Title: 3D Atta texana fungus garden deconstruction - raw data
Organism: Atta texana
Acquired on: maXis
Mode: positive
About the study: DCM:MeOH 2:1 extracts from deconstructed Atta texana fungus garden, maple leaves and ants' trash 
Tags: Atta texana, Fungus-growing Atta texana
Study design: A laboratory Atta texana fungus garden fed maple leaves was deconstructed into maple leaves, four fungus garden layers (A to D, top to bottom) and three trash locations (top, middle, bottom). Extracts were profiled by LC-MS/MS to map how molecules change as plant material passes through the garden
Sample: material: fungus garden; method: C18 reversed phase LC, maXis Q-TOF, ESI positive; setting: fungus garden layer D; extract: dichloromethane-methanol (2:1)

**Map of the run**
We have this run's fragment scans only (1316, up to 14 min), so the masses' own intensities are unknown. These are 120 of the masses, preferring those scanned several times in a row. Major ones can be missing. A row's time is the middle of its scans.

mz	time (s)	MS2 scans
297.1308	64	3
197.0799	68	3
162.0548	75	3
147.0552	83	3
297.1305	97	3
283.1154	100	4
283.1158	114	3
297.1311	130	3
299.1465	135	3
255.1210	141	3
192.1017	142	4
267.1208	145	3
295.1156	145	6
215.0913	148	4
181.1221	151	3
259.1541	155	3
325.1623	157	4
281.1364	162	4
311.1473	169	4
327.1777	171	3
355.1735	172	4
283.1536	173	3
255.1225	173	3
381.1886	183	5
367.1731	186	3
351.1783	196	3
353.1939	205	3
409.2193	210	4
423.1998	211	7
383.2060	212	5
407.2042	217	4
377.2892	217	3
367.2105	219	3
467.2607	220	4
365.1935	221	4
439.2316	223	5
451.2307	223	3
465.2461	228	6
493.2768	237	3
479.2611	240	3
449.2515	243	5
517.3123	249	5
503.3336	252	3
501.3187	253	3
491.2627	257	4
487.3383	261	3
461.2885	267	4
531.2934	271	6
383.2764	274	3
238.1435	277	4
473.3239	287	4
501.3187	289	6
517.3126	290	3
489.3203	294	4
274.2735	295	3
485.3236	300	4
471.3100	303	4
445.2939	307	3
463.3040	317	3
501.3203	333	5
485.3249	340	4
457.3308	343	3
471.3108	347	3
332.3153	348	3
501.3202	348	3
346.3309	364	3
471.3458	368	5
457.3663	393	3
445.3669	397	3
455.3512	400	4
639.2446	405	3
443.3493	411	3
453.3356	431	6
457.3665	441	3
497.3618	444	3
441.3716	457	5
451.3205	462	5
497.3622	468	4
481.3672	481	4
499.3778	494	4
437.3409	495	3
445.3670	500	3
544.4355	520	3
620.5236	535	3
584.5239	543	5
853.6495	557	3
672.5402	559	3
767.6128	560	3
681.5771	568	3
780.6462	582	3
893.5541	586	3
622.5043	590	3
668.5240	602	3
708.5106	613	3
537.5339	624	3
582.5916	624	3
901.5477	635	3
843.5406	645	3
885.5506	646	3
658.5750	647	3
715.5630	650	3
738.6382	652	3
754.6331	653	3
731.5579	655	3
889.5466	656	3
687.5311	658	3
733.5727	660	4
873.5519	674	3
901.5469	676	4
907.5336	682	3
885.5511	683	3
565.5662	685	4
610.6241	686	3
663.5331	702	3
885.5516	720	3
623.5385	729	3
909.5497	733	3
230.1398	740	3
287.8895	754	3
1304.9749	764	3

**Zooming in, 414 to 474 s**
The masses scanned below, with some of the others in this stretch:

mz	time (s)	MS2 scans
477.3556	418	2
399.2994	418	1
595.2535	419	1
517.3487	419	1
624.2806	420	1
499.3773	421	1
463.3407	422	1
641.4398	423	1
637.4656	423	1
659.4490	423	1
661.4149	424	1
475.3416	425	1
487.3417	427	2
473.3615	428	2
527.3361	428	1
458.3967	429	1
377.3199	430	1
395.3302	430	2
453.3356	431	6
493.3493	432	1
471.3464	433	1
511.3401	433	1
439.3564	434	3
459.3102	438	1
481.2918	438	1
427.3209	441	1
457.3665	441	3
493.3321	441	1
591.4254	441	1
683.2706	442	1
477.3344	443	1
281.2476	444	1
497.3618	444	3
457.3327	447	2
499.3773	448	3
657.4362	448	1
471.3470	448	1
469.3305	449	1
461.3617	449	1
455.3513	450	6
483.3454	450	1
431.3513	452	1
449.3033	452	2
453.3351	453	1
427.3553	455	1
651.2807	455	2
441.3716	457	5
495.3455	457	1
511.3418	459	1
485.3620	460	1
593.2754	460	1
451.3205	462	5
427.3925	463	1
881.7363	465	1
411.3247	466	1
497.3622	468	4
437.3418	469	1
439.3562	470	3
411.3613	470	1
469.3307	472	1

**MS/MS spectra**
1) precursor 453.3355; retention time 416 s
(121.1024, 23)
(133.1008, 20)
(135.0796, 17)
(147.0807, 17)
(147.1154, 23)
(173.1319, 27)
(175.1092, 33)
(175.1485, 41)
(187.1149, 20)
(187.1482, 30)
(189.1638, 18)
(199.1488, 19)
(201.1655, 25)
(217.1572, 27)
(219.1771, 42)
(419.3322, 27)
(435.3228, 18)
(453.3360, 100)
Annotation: Peaks explained: 199.1488 C15H19+, 189.1638 C14H21+, 187.1482 C14H19+, 175.1485 C13H19+, 173.1319 C13H17+, 147.0807 C10H11O+. Ion formula C30H45O3+; adduct and structure open.

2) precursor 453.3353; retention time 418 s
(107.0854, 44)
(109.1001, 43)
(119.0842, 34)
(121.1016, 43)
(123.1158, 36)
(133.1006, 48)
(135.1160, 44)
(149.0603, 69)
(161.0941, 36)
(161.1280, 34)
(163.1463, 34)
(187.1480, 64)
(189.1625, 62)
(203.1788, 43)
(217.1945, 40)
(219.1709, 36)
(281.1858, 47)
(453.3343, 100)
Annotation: Fragment formulas: 203.1788 C15H23+, 187.1480 C14H19+, 149.0603 C9H9O2+, 107.0854 C8H11+. Ion formula C30H45O3+; adduct and structure open.

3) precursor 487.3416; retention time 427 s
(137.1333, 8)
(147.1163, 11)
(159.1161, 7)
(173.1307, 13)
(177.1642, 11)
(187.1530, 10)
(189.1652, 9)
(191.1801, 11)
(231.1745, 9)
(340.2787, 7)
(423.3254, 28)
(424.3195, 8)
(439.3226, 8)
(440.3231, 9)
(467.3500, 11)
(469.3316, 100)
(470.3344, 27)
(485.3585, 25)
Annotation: Ion formula C30H47O5+; adduct and structure open.
Candidates for C30H46O5 [M+H]+, with the chance of each:
  Quillaic acid, CC1(C)CCC2(C(=O)O)C(O)CC3(C)C(=CCC4C5(C)CCC(O)C(C)(C=O)C5CCC43C)C2C1, p=10%
  actinidic acid, C=C1CCC2(C(=O)O)CCC3(C)C(=CCC4C5(C)CC(O)C(O)C(C)(CO)C5CCC43C)C2C1C, p=4%
  not listed, p=86%

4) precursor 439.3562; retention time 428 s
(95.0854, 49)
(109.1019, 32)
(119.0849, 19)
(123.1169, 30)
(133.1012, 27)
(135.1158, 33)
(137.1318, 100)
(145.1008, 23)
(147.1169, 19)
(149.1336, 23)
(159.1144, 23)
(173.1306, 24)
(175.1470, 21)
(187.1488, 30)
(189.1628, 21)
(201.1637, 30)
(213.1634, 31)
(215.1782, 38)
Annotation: Fragments: 215.1782 C16H23+, 213.1634 C16H21+, 137.1318 C10H17+, 123.1169 C9H15+, 109.1019 C8H13+, 95.0854 C7H11+. Ion formula C30H47O2+; adduct and structure open.

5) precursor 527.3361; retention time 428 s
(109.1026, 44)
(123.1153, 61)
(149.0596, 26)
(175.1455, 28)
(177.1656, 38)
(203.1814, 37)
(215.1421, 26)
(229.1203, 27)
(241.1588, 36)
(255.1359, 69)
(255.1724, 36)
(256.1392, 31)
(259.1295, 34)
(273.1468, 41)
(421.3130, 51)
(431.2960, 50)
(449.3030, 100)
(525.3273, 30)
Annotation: No confident formula. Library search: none.

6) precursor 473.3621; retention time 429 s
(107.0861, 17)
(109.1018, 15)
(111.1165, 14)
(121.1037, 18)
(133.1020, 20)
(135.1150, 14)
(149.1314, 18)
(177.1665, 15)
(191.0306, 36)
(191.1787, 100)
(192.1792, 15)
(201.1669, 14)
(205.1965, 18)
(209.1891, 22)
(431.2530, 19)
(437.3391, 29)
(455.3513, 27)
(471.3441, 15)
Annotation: Assigned product ions: 455.3513 C30H47O3+, 437.3391 C30H45O2+, 191.1787 C14H23+. Ion formula C30H49O4+; adduct and structure open.
Candidates for C30H48O4 [M+H]+, with the chance of each:
  CC1(C(=O)O)CCC2(C)CCC3(C)C(=CC(O)C4C5(C)CCC(O)C(C)(C)C5CCC43C)C2C1, p=10%
  Triptotriterpenic acid A, CC1(C(=O)O)CC(O)C2(C)CCC3(C)C(=CCC4C5(C)CCC(O)C(C)(C)C5CCC43C)C2C1, p=9%
  not listed, p=81%

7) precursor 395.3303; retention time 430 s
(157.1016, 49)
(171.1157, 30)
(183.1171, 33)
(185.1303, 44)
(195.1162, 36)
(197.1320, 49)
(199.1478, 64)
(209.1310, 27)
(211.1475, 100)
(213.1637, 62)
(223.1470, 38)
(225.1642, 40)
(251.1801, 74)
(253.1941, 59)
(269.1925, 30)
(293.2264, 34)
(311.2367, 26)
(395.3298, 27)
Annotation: Peaks explained: 253.1941 C19H25+, 251.1801 C19H23+, 213.1637 C16H21+, 211.1475 C16H19+, 199.1478 C15H19+, 197.1320 C15H17+. Ion formula C28H43O+; adduct and structure open.

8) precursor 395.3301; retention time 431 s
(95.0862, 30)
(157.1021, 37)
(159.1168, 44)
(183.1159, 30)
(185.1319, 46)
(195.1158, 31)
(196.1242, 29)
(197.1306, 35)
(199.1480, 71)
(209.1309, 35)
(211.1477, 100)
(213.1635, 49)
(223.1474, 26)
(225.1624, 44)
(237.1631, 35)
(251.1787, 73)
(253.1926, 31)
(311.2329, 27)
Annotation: Assigned product ions: 251.1787 C19H23+, 211.1477 C16H19+. Ion formula C28H43O+; adduct and structure open.
Candidates, with the chance of each:
  Cerevisterol, CC(C)C(C)C=CC(C)C1CCC2C3=CC(O)C4(O)CC(O)CCC4(C)C3CCC21C as [M+H-2H2O]+, p=16%
  ergosta-5,7,22,24(28)-tetraen-3beta-ol, C=C(C=CC(C)C1CCC2C3=CC=C4CC(O)CCC4(C)C3CCC21C)C(C)C as [M+H]+, p=14%
  2beta,3beta,12alpha-trihydroxyergosta-7,22-diene, CC(C)C(C)C=CC(C)C1CCC2C3=CCC4CC(O)C(O)CC4(C)C3CC(O)C21C as [M+H-2H2O]+, p=6%
  not listed, p=64%

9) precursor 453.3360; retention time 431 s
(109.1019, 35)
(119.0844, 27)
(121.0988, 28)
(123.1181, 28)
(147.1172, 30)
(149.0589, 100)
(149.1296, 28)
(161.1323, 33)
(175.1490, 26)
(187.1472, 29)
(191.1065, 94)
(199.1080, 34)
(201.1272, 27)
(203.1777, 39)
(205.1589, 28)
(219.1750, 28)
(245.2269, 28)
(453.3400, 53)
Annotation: Fragments with one fitting formula: 161.1323 C12H17+, 147.1172 C11H15+, 109.1019 C8H13+. No confident formula. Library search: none.

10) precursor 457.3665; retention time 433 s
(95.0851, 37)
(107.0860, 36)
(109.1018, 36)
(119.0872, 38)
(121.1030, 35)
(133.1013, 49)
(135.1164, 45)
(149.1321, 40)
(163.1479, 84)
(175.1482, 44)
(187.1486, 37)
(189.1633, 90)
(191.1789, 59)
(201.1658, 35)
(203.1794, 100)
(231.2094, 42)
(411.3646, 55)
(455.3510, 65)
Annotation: Fragment formulas: 231.2094 C17H27+, 203.1794 C15H23+, 191.1789 C14H23+, 189.1633 C14H21+, 175.1482 C13H19+, 163.1479 C12H19+. C30H49O3+; most likely C30H48O3 as [M+H]+. No structure assigned.

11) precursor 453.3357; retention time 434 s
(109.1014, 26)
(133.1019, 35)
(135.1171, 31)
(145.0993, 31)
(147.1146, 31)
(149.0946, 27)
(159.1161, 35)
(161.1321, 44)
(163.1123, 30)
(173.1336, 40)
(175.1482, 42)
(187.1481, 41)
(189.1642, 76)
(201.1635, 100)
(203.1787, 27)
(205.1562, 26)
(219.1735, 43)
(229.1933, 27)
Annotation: Assigned ions: 201.1635 C15H21+, 189.1642 C14H21+. Tentatively C=C(C)C1CCC2(C(=O)O)CCC3(C)C(CCC4C5(C)CCC(=O)C(C)(C)C5C(O)CC43C)C12 or a related isomer (C30H46O4, [M+H-H2O]+).
Candidates, with the chance of each:
  C=C(C)C1CCC2(C(=O)O)CCC3(C)C(CCC4C5(C)CCC(=O)C(C)(C)C5C(O)CC43C)C12 as [M+H-H2O]+, p=33%
  CC(C)C1C2CC3(CCC4(C)C(=CCC5C6(C)CCC(=O)C(C)(C)C6CCC54C)C13)C(=O)O2 as [M+H]+, p=4%
  not listed, p=63%

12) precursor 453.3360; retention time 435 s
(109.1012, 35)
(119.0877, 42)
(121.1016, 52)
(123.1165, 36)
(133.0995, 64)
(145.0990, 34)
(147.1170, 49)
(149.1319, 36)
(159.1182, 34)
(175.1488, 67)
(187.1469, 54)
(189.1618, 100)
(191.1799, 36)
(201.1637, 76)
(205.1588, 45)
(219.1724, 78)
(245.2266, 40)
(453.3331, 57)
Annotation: Assigned ions: 201.1637 C15H21+, 175.1488 C13H19+. Ion formula C30H45O3+; adduct and structure open.

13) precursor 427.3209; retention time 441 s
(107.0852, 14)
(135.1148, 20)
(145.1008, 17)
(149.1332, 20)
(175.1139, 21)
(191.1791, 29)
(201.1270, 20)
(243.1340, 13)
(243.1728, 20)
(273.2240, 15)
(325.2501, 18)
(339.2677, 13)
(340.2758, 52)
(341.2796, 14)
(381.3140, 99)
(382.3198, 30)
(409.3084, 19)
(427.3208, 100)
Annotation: C28H43O3+; most likely C28H42O3 as [M+H]+. No structure assigned.
Candidates for C28H42O3 [M+H]+, with the chance of each:
  CC1(C)CCCC2(C)C1CCC1(C)C3CCC4(C)CCC(C(=O)O)CC4C3=CC(=O)C12, p=15%
  not listed, p=85%

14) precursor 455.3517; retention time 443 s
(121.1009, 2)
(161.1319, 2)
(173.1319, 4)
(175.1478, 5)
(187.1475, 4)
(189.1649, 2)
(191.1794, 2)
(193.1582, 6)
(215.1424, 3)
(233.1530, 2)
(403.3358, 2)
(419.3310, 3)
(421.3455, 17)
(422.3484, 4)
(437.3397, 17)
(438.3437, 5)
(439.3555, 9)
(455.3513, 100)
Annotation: Peaks explained: 437.3397 C30H45O2+, 193.1582 C13H21O+, 175.1478 C13H19+, 173.1319 C13H17+. Ion formula C30H47O3+; adduct and structure open.

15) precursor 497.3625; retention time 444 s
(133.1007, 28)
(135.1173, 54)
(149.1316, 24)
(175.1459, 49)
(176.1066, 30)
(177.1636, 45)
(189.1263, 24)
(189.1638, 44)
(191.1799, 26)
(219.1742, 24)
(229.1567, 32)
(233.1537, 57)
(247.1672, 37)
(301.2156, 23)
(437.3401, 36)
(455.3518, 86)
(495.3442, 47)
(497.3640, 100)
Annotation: Peaks explained: 455.3518 C30H47O3+, 437.3401 C30H45O2+, 233.1537 C15H21O2+, 191.1799 C14H23+, 189.1638 C14H21+, 177.1636 C13H21+. Ion formula C32H49O4+; adduct and structure open.

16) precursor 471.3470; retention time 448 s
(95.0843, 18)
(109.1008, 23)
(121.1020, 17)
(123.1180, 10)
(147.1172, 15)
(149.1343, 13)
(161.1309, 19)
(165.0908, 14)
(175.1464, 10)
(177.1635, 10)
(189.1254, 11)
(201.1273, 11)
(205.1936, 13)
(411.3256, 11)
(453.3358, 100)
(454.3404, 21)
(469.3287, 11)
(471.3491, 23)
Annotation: Fragments: 453.3358 C30H45O3+, 109.1008 C8H13+. Ion formula C30H47O4+; adduct and structure open.

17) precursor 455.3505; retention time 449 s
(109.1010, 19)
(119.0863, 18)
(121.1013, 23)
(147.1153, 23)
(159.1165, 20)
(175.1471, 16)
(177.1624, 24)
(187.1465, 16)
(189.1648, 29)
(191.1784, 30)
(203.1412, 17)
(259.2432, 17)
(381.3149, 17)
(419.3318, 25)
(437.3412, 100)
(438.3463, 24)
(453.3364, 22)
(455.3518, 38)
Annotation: Peaks explained: 437.3412 C30H45O2+, 419.3318 C30H43O+, 191.1784 C14H23+, 159.1165 C12H15+, 119.0863 C9H11+, 109.1010 C8H13+. Ion formula C30H47O3+; adduct and structure open.

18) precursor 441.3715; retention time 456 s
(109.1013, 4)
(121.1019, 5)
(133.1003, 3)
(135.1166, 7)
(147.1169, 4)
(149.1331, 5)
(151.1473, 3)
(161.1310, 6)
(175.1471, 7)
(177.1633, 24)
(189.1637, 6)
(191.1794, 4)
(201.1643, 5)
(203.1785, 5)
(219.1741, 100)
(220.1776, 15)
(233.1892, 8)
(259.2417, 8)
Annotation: C30H49O2+; most likely C30H48O2 as [M+H]+. No structure assigned.

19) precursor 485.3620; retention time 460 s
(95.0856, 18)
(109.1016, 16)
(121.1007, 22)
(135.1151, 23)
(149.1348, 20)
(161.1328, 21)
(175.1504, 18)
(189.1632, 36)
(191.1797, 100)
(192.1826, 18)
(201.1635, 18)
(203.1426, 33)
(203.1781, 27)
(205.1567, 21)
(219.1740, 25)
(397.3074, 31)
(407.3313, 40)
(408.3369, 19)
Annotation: Assigned product ions: 407.3313 C29H43O+, 191.1797 C14H23+, 189.1632 C14H21+. Ion formula C31H49O4+; adduct and structure open.

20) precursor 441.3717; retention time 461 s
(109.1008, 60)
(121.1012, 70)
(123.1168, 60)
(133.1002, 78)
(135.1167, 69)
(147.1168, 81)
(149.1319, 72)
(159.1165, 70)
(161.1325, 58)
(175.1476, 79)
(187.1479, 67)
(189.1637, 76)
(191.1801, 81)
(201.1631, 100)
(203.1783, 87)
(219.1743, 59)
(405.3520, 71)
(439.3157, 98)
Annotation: Assigned ions: 203.1783 C15H23+, 201.1631 C15H21+, 147.1168 C11H15+. Ion formula C30H49O2+; adduct and structure open.

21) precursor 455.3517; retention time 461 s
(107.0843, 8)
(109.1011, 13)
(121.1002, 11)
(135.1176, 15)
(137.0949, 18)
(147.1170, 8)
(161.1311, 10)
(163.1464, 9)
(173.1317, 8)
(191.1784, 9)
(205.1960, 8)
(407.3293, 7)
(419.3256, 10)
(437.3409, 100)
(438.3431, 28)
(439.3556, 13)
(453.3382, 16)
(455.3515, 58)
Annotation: Peaks explained: 437.3409 C30H45O2+, 407.3293 C29H43O+, 191.1784 C14H23+, 173.1317 C13H17+, 147.1170 C11H15+, 109.1011 C8H13+. Ion formula C30H47O3+; adduct and structure open.

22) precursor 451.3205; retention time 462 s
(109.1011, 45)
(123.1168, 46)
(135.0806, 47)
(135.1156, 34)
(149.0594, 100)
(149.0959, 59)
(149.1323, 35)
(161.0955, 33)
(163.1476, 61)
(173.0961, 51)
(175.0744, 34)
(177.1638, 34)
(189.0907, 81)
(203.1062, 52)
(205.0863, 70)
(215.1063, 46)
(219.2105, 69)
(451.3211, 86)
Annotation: Best ion formula, uncertain: C30H43O3+.

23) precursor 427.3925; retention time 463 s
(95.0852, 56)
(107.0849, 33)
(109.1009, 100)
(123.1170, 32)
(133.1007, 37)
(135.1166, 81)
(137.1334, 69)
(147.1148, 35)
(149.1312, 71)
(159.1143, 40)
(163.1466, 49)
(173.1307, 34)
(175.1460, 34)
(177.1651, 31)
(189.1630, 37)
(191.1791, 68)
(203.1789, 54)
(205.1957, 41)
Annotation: Fragments: 205.1957 C15H25+, 203.1789 C15H23+, 191.1791 C14H23+, 189.1630 C14H21+, 109.1009 C8H13+, 95.0852 C7H11+. C30H51O+; most likely C30H50O as [M+H]+. No structure assigned. Class: Prenol lipids.

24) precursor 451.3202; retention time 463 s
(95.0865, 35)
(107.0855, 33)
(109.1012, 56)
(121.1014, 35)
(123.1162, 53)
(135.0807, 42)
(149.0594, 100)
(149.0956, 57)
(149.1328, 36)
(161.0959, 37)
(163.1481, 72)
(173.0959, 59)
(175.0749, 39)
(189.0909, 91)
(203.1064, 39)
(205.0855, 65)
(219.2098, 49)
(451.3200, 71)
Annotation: Fragment formulas: 205.0855 C12H13O3+, 189.0909 C12H13O2+, 163.1481 C12H19+, 149.0594 C9H9O2+. Best ion formula, uncertain: C30H43O3+.

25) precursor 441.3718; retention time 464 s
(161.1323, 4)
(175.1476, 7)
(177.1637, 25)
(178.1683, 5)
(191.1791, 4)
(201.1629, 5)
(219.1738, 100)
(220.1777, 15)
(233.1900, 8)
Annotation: Fragments: 233.1900 C16H25O+, 219.1738 C15H23O+, 177.1637 C13H21+. Ion formula C30H49O2+; adduct and structure open.

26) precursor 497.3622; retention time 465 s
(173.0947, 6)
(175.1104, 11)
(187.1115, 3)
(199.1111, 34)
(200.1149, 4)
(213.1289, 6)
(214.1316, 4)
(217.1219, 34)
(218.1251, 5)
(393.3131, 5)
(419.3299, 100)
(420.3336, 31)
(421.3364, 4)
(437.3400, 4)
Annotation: Peaks explained: 419.3299 C30H43O+, 217.1219 C14H17O2+. Ion formula C32H49O4+; adduct and structure open.

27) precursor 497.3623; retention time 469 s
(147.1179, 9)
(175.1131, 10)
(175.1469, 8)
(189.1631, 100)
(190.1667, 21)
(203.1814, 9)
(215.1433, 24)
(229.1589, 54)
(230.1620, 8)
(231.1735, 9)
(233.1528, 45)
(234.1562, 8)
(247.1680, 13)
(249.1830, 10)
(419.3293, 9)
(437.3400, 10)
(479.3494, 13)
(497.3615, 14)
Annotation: Peaks explained: 229.1589 C16H21O+, 189.1631 C14H21+. Ion formula C32H49O4+; adduct and structure open.

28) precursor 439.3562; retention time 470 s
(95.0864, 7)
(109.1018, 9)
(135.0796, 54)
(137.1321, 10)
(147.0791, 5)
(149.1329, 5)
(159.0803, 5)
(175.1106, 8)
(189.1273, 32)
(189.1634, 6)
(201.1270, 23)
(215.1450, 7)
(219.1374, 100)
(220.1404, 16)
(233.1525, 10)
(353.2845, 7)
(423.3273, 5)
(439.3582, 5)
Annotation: Fragments: 219.1374 C14H19O2+, 189.1273 C13H17O+, 135.0796 C9H11O+. C30H47O2+; most likely C30H46O2 as [M+H]+. No structure assigned.

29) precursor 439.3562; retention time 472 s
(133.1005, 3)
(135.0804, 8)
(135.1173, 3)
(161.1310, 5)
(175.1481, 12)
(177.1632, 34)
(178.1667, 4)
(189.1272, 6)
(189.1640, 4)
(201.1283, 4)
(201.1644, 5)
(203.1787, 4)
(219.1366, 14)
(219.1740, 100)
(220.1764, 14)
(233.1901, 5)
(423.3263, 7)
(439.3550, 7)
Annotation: Peaks explained: 219.1740 C15H23O+, 219.1366 C14H19O2+, 177.1632 C13H21+, 175.1481 C13H19+. Ion formula C30H47O2+; adduct and structure open.

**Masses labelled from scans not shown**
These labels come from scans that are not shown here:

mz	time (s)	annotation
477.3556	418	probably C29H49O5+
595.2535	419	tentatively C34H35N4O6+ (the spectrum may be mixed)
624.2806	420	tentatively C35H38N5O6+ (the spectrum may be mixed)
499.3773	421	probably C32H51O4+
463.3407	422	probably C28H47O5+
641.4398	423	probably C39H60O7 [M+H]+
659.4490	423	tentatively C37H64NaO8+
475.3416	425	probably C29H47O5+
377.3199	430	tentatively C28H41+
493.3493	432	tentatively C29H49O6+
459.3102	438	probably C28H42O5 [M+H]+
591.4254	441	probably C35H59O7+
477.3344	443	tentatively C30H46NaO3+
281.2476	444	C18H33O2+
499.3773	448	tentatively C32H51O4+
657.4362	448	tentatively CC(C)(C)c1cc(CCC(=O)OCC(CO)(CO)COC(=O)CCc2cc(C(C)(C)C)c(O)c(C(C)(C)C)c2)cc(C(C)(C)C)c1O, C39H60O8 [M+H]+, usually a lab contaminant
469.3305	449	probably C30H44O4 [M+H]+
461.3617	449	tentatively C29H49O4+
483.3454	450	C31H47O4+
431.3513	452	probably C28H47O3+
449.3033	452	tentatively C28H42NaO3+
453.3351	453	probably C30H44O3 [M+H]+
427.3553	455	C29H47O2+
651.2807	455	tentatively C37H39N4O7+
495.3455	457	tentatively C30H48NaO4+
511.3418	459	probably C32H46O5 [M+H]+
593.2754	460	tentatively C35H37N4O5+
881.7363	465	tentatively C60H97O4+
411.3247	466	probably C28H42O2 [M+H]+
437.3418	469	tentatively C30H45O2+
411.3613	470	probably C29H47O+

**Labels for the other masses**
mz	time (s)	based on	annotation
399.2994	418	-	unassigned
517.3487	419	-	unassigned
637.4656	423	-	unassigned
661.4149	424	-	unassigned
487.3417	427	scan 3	C30H47O5+
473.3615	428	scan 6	C30H49O4+
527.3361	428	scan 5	unassigned
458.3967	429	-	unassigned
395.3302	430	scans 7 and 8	C28H43O+
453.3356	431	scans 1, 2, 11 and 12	tentatively C=C(C)C1CCC2(C(=O)O)CCC3(C)C(CCC4C5(C)CCC(=O)C(C)(C)C5C(O)CC43C)C12 or an isomer, C30H46O4 [M+H-H2O]+
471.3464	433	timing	probably [M+H]+ of the molecule that gives 453.3356 (C30H46O4)
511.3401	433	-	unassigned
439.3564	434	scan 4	C30H47O2+
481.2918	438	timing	probably [M+Na]+ of the molecule that gives 459.3102 (C28H42O5)
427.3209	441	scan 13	probably C28H42O3 [M+H]+
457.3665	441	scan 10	probably C30H48O3 [M+H]+
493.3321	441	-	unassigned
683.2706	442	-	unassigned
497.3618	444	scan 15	C32H49O4+
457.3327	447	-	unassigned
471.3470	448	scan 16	C30H47O4+
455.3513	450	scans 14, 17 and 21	C30H47O3+
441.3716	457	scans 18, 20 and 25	probably C30H48O2 [M+H]+
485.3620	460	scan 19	C31H49O4+
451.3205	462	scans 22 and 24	tentatively C30H43O3+
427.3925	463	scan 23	probably C30H50O [M+H]+
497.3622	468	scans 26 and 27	C32H49O4+
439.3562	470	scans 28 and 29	probably C30H46O2 [M+H]+
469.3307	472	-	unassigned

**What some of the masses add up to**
- At 431 s, 2 masses probably come from one molecule, tentatively C=C(C)C1CCC2(C(=O)O)CCC3(C)C(CCC4C5(C)CCC(=O)C(C)(C)C5C(O)CC43C)C12 or an isomer (C30H46O4): 453.3356 [M+H-H2O]+ and 471.3464 [M+H]+.
- At 438 s, 2 masses probably come from one molecule, C28H42O5: 459.3102 [M+H]+ and 481.2918 [M+Na]+.